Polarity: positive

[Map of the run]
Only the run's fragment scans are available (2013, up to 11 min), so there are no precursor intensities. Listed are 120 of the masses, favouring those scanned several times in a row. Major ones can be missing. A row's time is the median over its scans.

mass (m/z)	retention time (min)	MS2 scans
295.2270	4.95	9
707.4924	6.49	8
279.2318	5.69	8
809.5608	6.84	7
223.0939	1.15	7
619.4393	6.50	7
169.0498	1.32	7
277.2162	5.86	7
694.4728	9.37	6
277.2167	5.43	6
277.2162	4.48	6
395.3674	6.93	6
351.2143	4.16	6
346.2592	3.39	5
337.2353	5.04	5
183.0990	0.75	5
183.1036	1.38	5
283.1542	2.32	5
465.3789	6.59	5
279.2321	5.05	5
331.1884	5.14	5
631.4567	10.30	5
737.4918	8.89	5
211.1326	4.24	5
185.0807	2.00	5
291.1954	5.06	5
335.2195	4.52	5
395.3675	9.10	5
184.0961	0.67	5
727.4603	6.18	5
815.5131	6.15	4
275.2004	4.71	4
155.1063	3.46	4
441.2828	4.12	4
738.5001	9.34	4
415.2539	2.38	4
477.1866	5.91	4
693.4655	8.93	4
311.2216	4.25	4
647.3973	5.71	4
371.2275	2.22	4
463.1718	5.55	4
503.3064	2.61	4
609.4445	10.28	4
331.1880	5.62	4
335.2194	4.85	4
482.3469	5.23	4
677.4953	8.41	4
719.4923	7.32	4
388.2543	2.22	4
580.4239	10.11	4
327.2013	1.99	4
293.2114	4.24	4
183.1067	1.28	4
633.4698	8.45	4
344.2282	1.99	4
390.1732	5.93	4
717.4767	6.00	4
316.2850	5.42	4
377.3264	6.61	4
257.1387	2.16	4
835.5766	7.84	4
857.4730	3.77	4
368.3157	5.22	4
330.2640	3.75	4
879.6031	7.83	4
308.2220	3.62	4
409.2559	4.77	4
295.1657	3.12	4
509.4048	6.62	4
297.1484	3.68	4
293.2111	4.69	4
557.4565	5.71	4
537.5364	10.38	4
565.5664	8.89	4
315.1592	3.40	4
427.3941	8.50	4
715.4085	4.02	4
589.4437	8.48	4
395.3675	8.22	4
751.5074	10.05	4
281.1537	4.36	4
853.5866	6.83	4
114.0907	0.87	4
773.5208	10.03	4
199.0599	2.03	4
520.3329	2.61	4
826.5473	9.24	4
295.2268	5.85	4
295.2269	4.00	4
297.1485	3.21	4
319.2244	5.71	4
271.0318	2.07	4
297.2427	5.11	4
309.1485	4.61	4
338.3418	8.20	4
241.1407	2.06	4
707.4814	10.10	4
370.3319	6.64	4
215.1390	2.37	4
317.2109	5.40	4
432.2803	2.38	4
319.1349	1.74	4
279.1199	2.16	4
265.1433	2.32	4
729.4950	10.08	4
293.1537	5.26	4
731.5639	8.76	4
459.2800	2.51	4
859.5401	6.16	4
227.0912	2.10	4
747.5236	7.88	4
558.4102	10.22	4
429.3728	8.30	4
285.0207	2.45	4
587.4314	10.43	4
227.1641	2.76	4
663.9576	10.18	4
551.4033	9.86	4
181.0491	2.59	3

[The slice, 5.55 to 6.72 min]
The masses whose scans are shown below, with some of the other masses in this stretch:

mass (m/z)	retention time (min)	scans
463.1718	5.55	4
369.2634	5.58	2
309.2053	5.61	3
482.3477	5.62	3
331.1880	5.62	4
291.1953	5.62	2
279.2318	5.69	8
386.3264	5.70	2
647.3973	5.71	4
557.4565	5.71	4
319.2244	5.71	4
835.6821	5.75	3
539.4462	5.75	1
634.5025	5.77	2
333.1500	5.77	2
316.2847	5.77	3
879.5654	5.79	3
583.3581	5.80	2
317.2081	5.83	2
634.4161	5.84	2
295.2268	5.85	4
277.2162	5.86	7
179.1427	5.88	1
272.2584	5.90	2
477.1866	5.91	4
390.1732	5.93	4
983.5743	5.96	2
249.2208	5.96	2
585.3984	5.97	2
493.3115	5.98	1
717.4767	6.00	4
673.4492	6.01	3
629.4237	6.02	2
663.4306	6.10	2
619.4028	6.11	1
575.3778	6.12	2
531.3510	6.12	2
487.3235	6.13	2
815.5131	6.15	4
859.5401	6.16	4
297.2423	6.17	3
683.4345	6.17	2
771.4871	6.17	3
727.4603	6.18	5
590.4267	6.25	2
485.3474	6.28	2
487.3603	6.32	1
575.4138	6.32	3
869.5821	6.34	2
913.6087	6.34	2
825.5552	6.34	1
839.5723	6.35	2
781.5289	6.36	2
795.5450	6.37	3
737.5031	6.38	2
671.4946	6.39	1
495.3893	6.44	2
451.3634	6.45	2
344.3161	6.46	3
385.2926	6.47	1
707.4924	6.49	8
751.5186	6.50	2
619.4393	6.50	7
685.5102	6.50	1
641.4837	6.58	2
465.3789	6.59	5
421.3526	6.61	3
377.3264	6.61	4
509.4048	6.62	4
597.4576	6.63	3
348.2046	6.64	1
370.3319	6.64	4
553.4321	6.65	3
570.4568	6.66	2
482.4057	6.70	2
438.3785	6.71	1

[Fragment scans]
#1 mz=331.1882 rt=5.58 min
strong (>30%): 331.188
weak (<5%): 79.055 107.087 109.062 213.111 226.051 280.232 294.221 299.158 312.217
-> Ion formula probably C18H28NaO4+. A better scan would help confirm this.

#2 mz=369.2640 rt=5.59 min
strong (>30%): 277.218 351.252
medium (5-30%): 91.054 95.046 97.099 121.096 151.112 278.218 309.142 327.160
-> Ion C21H37O5+, likely [M+H]+ of C21H36O5; structure open.

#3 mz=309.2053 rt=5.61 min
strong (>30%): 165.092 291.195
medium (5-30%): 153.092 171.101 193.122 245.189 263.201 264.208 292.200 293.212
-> Tentatively the lipid FA 18:4;O2 (C18H28O4, [M+H]+).
Peaks:
171.101 = C9H15O3+ loss of C9H14O
193.122 = C12H17O2+ loss of C6H12O2
245.189 = C17H25O+ loss of CH2O2 + H2O
291.195 = C18H27O3+ loss of H2O

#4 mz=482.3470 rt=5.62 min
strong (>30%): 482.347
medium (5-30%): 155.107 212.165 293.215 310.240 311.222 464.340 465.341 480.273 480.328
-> Ion formula probably C27H48NO6+. This spectrum alone may not be enough to confirm it.

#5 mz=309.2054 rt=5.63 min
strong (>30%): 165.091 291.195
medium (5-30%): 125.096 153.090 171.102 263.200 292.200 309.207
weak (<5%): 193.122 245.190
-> Ion C18H29O4+, likely [M+H]+ of C18H28O4; structure open.
Chance of each structure for C18H28O4 [M+H]+:
CCCc1oc(C(=O)CCCCCCCC(=O)O)c(C)c1C (in silico), p=0.13
not listed, p=0.87
Peaks:
125.096 = C8H13O+ loss of C10H16O3
153.090 = C9H13O2+ loss of C9H16O2
165.091 = C10H13O2+ loss of C8H16O2
193.122 = C12H17O2+ loss of C6H12O2
263.200 = C17H27O2+ loss of CH2O2
291.195 = C18H27O3+ loss of H2O
309.207 = C18H29O4+ precursor

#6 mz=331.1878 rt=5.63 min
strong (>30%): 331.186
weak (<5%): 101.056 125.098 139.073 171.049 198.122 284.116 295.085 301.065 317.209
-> Elutes with scan 3, and together they fit one molecule, C18H28O4, as [M+H]+ there and [M+Na]+ here. So this ion is probably C18H28NaO4+.

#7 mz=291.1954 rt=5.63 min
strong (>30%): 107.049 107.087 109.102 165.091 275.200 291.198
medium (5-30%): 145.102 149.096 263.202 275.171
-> Comes out with scan 3, and together they fit one molecule, C18H28O4, as [M+H]+ there and [M+H-H2O]+ here. Without that clue: Small ions: 165.091 C10H13O2+, 149.096 C10H13O+, 107.049 C7H7O+.

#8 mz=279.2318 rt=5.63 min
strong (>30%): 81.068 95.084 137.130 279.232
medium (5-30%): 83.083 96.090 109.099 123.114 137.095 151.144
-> Small ions: 95.084 C7H11+.

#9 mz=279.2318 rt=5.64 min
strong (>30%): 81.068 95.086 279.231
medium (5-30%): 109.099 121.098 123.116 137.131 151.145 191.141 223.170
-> The ion is C18H31O2+. A better scan would help confirm this.

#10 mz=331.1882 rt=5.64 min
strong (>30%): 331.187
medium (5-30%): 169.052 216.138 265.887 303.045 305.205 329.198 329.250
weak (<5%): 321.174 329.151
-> Elutes with scan 3, and together they fit one molecule, C18H28O4, as [M+H]+ there and [M+Na]+ here. That would make the ion C18H28NaO4+.

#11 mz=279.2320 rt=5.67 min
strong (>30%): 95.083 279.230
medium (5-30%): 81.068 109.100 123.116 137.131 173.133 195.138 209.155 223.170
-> The ion is C18H31O2+. A better scan would help confirm this.

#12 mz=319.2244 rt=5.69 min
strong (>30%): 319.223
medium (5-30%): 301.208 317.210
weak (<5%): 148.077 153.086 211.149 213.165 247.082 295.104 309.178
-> Ion formula probably C18H32NaO3+. A better scan would help confirm this.

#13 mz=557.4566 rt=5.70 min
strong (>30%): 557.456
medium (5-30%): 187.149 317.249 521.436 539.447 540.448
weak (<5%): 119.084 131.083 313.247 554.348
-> Ion formula probably C36H61O4+.

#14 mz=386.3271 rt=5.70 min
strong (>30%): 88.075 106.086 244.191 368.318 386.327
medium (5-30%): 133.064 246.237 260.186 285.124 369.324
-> Small ions: 106.086 C4H12NO2+, 88.075 C4H10NO+.

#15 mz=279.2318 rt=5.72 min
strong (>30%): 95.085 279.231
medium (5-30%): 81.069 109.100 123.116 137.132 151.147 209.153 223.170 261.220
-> Probably FA 18:3, C18H30O2, as [M+H]+.
Peaks:
81.069 = C6H9+ loss of C12H22O2
95.085 = C7H11+ loss of C11H20O2
109.100 = C8H13+ loss of C10H18O2
123.116 = C9H15+ loss of C9H16O2
137.132 = C10H17+ loss of C8H14O2
151.147 = C11H19+ loss of C7H12O2
209.153 = C13H21O2+ loss of C5H10
261.220 = C18H29O+ loss of H2O
279.231 = C18H31O2+ precursor

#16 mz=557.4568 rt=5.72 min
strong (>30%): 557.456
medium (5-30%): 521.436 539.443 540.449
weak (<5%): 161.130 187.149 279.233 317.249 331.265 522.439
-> Elutes with scan 15, and together they fit one molecule, C18H30O2, as [M+H]+ there and [2M+H]+ here. That would make the ion C36H61O4+.

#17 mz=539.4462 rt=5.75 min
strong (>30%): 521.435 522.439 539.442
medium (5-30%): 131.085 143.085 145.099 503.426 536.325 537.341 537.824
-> Ion formula probably C36H59O3+.
Peaks:
131.085 = C10H11+
143.085 = C11H11+
521.435 = C36H57O2+ loss of H2O
539.442 = C36H59O3+ precursor

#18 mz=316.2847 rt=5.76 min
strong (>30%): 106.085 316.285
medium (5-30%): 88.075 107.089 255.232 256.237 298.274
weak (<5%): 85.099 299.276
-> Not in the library, but it fragments like Lauryl diethanolamide (CCCCCCCCCCCC(=O)N(CCO)CCO) offset by +28.0313 = +C2H4. Formula C18H37NO3, [M+H]+. Suggests C2H4 more (chain two carbons longer, or two methyls). The formula is firmer than the structure.
Peaks:
88.075 = C4H10NO+
106.085 = C4H12NO2+
255.232 = C16H31O2+ loss of C2H7NO
298.274 = C18H36NO2+ loss of H2O
316.285 = C18H38NO3+ precursor

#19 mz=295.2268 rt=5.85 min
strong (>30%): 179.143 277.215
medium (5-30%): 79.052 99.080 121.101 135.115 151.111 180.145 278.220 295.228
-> FA 18:3;O, C18H30O3, [M+H]+ (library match). Class: fatty acid.
Peaks:
99.080 = C6H11O+ loss of C12H20O2
121.101 = C9H13+ loss of C9H18O3
135.115 = C10H15+ loss of C8H16O3
151.111 = C10H15O+ loss of C8H16O2
179.143 = C12H19O+ loss of C6H12O2
277.215 = C18H29O2+ loss of H2O
295.228 = C18H31O3+ precursor

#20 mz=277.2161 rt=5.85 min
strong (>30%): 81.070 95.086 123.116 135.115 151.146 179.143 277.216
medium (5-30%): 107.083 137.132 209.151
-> Elutes with scan 19, and together they fit one molecule, C18H30O3, as [M+H]+ there and [M+H-H2O]+ here. The ion is then C18H29O2+.
Peaks:
81.070 = C6H9+ loss of C12H20O2
95.086 = C7H11+ loss of C11H18O2
123.116 = C9H15+ loss of C9H14O2
135.115 = C10H15+ loss of C8H14O2
137.132 = C10H17+ loss of C8H12O2
277.216 = C18H29O2+ precursor

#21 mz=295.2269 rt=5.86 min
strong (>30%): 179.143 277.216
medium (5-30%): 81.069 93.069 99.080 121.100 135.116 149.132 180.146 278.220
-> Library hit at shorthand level: FA 18:3;O | C18H30O3 | [M+H]+.
Peaks:
93.069 = C7H9+
99.080 = C6H11O+ loss of C12H20O2
121.100 = C9H13+ loss of C9H18O3
135.116 = C10H15+ loss of C8H16O3
149.132 = C11H17+ loss of C7H14O3
179.143 = C12H19O+ loss of C6H12O2
277.216 = C18H29O2+ loss of H2O

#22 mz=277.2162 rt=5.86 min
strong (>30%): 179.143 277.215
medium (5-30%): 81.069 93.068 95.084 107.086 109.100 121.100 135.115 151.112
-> Elutes with scan 19, and the two masses fit one molecule, C18H30O3, as [M+H]+ there and [M+H-H2O]+ here. So this ion is probably C18H29O2+.
Peaks:
81.069 = C6H9+ loss of C12H20O2
95.084 = C7H11+ loss of C11H18O2
107.086 = C8H11+ loss of C10H18O2
109.100 = C8H13+ loss of C10H16O2
121.100 = C9H13+ loss of C9H16O2
151.112 = C10H15O+ loss of C8H14O
179.143 = C12H19O+ loss of C6H10O
277.215 = C18H29O2+ precursor

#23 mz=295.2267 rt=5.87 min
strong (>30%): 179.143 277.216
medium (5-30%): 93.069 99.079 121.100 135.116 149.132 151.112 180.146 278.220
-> Lipid FA 18:3;O (C18H30O3, [M+H]+), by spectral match.
Peaks:
93.069 = C7H9+
99.079 = C6H11O+ loss of C12H20O2
121.100 = C9H13+ loss of C9H18O3
135.116 = C10H15+ loss of C8H16O3
149.132 = C11H17+ loss of C7H14O3
179.143 = C12H19O+ loss of C6H12O2
277.216 = C18H29O2+ loss of H2O

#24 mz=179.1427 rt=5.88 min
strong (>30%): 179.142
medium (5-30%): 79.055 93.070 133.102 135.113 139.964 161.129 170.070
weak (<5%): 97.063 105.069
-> The ion is C12H19O+. May be an in-source fragment.

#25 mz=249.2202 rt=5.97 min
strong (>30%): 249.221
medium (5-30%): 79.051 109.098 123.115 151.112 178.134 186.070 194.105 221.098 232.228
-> Ion formula probably C17H29O+. A better scan would help confirm this.

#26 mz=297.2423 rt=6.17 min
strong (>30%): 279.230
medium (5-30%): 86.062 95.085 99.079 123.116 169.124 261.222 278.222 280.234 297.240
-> The ion is C18H33O3+.
Peaks:
95.085 = C7H11+
123.116 = C9H15+ loss of C9H18O3
278.222 = C18H30O2+•
279.230 = C18H31O2+ loss of H2O
297.240 = C18H33O3+ precursor

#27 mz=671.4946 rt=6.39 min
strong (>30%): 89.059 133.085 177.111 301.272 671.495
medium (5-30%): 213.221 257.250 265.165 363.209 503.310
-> Ion C34H71O12+, likely [M+H]+ of C34H70O12; structure open. Likely class: Organooxygen compounds.
Chance of each structure for C34H70O12 [M+H]+:
CCCCCCCCCCCCOCCOCCOCCOCCOCCOCCOCCOCCOCCOCCOCCO, p=0.45
not listed, p=0.55
Peaks:
89.059 = C4H9O2+
133.085 = C6H13O3+
177.111 = C8H17O4+
213.221 = C14H29O+
301.272 = C18H37O3+
671.495 = C34H71O12+ precursor

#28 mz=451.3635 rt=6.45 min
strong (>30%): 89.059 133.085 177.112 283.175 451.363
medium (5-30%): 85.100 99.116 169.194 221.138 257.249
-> Ion C24H51O7+, likely [M+H]+ of C24H50O7; structure open. Likely class: Organooxygen compounds.
Chance of each structure for C24H50O7 [M+H]+:
Hexaethylene glycol monododecyl ether, CCCCCCCCCCCCOCCOCCOCCOCCOCCOCCO, p=0.46
not listed, p=0.54
Peaks:
99.116 = C7H15+
169.194 = C12H25+
283.175 = C12H27O7+ loss of C12H24
451.363 = C24H51O7+ precursor

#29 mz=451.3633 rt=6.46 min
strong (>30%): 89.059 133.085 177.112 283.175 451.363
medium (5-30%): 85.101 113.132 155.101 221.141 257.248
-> Ion C24H51O7+, likely [M+H]+ of C24H50O7; structure open. Likely class: Organooxygen compounds.
Chance of each structure for C24H50O7 [M+H]+:
Hexaethylene glycol monododecyl ether, CCCCCCCCCCCCOCCOCCOCCOCCOCCOCCO, p=0.46
not listed, p=0.54
Peaks:
85.101 = C6H13+
113.132 = C8H17+
283.175 = C12H27O7+ loss of C12H24
451.363 = C24H51O7+ precursor

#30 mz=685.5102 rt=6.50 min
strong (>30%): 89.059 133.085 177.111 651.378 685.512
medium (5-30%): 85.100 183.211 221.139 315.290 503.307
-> Candidate ion formulas, none certain: C36H69N4O8+, score 0.13. Small ions: 133.085 C6H13O3+, 89.059 C4H9O2+, 85.100 C6H13+.

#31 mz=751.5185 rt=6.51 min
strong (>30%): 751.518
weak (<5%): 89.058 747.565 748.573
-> The ion is C37H76NaO13+. This ion alone may not settle the call.

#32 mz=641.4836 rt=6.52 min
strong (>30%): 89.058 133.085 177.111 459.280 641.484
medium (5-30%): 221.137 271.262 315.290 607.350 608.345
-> [M+H]+ of C33H68O11; a weak lead is C13-Alcohol-10-ethoxylate, CCCCCCCCCCCCCOCCOCCOCCOCCOCCOCCOCCOCCOCCOCCO or something close to it. Likely class: Organooxygen compounds.
Chance of each structure for C33H68O11 [M+H]+:
C13-Alcohol-10-ethoxylate, CCCCCCCCCCCCCOCCOCCOCCOCCOCCOCCOCCOCCOCCOCCO, p=0.34
CC(C)CCCCCCCCCCOCCOCCOCCOCCOCCOCCOCCOCCOCCOCCO, p=0.03
not listed, p=0.63
Peaks:
89.058 = C4H9O2+
133.085 = C6H13O3+
177.111 = C8H17O4+
221.137 = C10H21O5+
271.262 = C17H35O2+
459.280 = C20H43O11+ loss of C13H26
641.484 = C33H69O11+ precursor

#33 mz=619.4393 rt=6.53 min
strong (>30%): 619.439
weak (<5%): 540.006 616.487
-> Ion formula probably C31H64NaO10+. This ion alone may not settle the call.

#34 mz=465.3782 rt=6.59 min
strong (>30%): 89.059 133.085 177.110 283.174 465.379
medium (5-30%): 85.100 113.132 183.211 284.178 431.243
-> Ion C25H53O7+, likely [M+H]+ of C25H52O7; structure open.
Chance of each structure for C25H52O7 [M+H]+:
CCCCCCCCCCCCCOCCOCCOCCOCCOCCOCCO, p=0.34
CC(C)CCCCCCCCCCOCCOCCOCCOCCOCCOCCO, p=0.13
not listed, p=0.53
Peaks:
85.100 = C6H13+
113.132 = C8H17+
283.174 = C12H27O7+ loss of C13H26
465.379 = C25H53O7+ precursor

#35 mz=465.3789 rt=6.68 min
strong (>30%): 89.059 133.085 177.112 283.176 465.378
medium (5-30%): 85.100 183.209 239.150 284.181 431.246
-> Ion C25H53O7+, likely [M+H]+ of C25H52O7; structure open.
Chance of each structure for C25H52O7 [M+H]+:
CCCCCCCCCCCCCOCCOCCOCCOCCOCCOCCO, p=0.34
CC(C)CCCCCCCCCCOCCOCCOCCOCCOCCOCCO, p=0.13
not listed, p=0.53
Peaks:
85.100 = C6H13+
183.209 = C13H27+
465.378 = C25H53O7+ precursor

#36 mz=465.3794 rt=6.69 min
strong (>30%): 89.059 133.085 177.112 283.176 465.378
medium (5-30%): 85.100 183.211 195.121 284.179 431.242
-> Ion C25H53O7+, likely [M+H]+ of C25H52O7; structure open.
Chance of each structure for C25H52O7 [M+H]+:
CCCCCCCCCCCCCOCCOCCOCCOCCOCCOCCO, p=0.34
CC(C)CCCCCCCCCCOCCOCCOCCOCCOCCOCCO, p=0.13
not listed, p=0.53
Peaks:
85.100 = C6H13+
183.211 = C13H27+
195.121 = C8H19O5+
465.378 = C25H53O7+ precursor

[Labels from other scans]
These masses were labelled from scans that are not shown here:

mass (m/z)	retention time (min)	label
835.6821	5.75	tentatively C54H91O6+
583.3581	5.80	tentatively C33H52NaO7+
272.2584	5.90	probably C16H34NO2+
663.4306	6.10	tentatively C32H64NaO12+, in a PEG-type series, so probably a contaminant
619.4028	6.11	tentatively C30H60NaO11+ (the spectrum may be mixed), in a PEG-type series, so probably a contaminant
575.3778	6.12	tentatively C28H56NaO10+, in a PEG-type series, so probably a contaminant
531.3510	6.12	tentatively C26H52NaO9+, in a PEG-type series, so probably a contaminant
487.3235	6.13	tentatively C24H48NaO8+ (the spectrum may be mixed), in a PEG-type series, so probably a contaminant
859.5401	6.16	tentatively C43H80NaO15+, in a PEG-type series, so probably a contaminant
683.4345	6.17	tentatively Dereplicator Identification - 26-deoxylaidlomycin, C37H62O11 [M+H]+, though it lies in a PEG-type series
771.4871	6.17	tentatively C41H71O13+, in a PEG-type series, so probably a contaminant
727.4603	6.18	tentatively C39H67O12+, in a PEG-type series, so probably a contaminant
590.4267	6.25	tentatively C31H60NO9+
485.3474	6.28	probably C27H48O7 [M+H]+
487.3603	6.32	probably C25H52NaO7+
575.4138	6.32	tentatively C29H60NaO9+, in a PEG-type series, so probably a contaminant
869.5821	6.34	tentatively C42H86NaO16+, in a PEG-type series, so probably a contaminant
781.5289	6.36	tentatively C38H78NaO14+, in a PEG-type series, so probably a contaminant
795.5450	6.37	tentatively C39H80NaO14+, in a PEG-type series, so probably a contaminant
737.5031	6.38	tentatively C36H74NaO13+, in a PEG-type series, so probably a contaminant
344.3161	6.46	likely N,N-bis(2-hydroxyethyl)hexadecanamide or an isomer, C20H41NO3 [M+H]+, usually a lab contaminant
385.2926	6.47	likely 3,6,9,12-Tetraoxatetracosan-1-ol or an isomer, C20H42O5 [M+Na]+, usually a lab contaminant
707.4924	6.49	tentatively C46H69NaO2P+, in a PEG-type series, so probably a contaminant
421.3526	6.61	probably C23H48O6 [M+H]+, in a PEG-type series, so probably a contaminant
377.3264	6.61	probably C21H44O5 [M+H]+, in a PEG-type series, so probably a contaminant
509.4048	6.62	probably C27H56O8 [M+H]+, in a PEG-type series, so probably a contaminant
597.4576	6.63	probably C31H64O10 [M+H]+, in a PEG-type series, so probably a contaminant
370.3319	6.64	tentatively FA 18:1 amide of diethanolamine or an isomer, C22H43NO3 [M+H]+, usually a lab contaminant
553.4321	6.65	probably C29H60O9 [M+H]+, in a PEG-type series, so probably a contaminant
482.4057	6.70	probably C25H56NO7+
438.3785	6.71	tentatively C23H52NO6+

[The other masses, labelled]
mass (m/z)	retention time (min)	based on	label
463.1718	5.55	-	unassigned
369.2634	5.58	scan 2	probably C21H36O5 [M+H]+
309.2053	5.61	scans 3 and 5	tentatively FA 18:4;O2, C18H28O4 [M+H]+
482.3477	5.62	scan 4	tentatively C27H48NO6+
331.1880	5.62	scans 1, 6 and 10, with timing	probably [M+Na]+ of the molecule that gives 309.2053 (tentatively FA 18:4;O2)
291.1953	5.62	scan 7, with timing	probably [M+H-H2O]+ of the molecule that gives 309.2053 (tentatively FA 18:4;O2)
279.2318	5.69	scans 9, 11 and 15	likely FA 18:3, C18H30O2 [M+H]+
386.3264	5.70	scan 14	unassigned
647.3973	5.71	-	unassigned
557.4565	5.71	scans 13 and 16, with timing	probably [2M+H]+ of the molecule that gives 279.2318 (likely FA 18:3)
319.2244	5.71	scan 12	tentatively C18H32NaO3+
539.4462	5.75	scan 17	tentatively C36H59O3+
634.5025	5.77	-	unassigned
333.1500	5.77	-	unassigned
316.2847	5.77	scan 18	probably C18H37NO3 [M+H]+
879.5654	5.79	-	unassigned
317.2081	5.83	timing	probably [M+Na]+ of the molecule that gives 295.2268 (putatively FA 18:3;O)
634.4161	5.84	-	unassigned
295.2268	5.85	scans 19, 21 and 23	putatively FA 18:3;O, C18H30O3 [M+H]+
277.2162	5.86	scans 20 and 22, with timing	probably [M+H-H2O]+ of the molecule that gives 295.2268 (putatively FA 18:3;O)
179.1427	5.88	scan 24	probably C12H19O+
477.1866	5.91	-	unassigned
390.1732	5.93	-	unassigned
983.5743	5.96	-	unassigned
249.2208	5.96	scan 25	tentatively C17H29O+
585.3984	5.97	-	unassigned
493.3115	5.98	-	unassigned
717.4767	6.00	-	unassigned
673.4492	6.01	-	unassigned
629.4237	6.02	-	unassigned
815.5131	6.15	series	probably an ethoxylated polymer, one of a series with steps of C2H4O
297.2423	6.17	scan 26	C18H33O3+
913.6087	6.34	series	probably an ethoxylated polymer, one of a series with steps of C2H4O
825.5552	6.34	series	probably an ethoxylated polymer, one of a series with steps of C2H4O
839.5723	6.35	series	probably an ethoxylated polymer, one of a series with steps of C2H4O
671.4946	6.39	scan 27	probably C34H70O12 [M+H]+, in a PEG-type series, so probably a contaminant
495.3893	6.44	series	probably an ethoxylated polymer, one of a series with steps of C2H4O
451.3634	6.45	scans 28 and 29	probably C24H50O7 [M+H]+, in a PEG-type series, so probably a contaminant
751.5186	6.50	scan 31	probably C37H76NaO13+, in a PEG-type series, so probably a contaminant
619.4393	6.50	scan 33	tentatively C31H64NaO10+, in a PEG-type series, so probably a contaminant
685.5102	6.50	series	probably an ethoxylated polymer, one of a series with steps of C2H4O
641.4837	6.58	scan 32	tentatively C13-Alcohol-10-ethoxylate or an isomer, C33H68O11 [M+H]+, usually a lab contaminant
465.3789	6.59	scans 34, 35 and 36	probably C25H52O7 [M+H]+, in a PEG-type series, so probably a contaminant
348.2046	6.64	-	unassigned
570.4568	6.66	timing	probably [M+NH4]+ of the molecule that gives 553.4321 (C29H60O9), in a PEG-type series, so probably a contaminant

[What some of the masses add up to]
- At 5.61 min, 3 masses probably come from one molecule, tentatively FA 18:4;O2 (C18H28O4): 309.2053 [M+H]+, 331.1880 [M+Na]+ and 291.1953 [M+H-H2O]+.
- At 5.69 min, 2 masses probably come from one molecule, likely FA 18:3 (C18H30O2): 279.2318 [M+H]+ and 557.4565 [2M+H]+.
- At 5.85 min, 3 masses probably come from one molecule, putatively FA 18:3;O (C18H30O3): 295.2268 [M+H]+, 317.2081 [M+Na]+ and 277.2162 [M+H-H2O]+.
- At 6.65 min, 2 masses probably come from one molecule, C29H60O9, in a PEG-type series, so probably a contaminant: 553.4321 [M+H]+ and 570.4568 [M+NH4]+.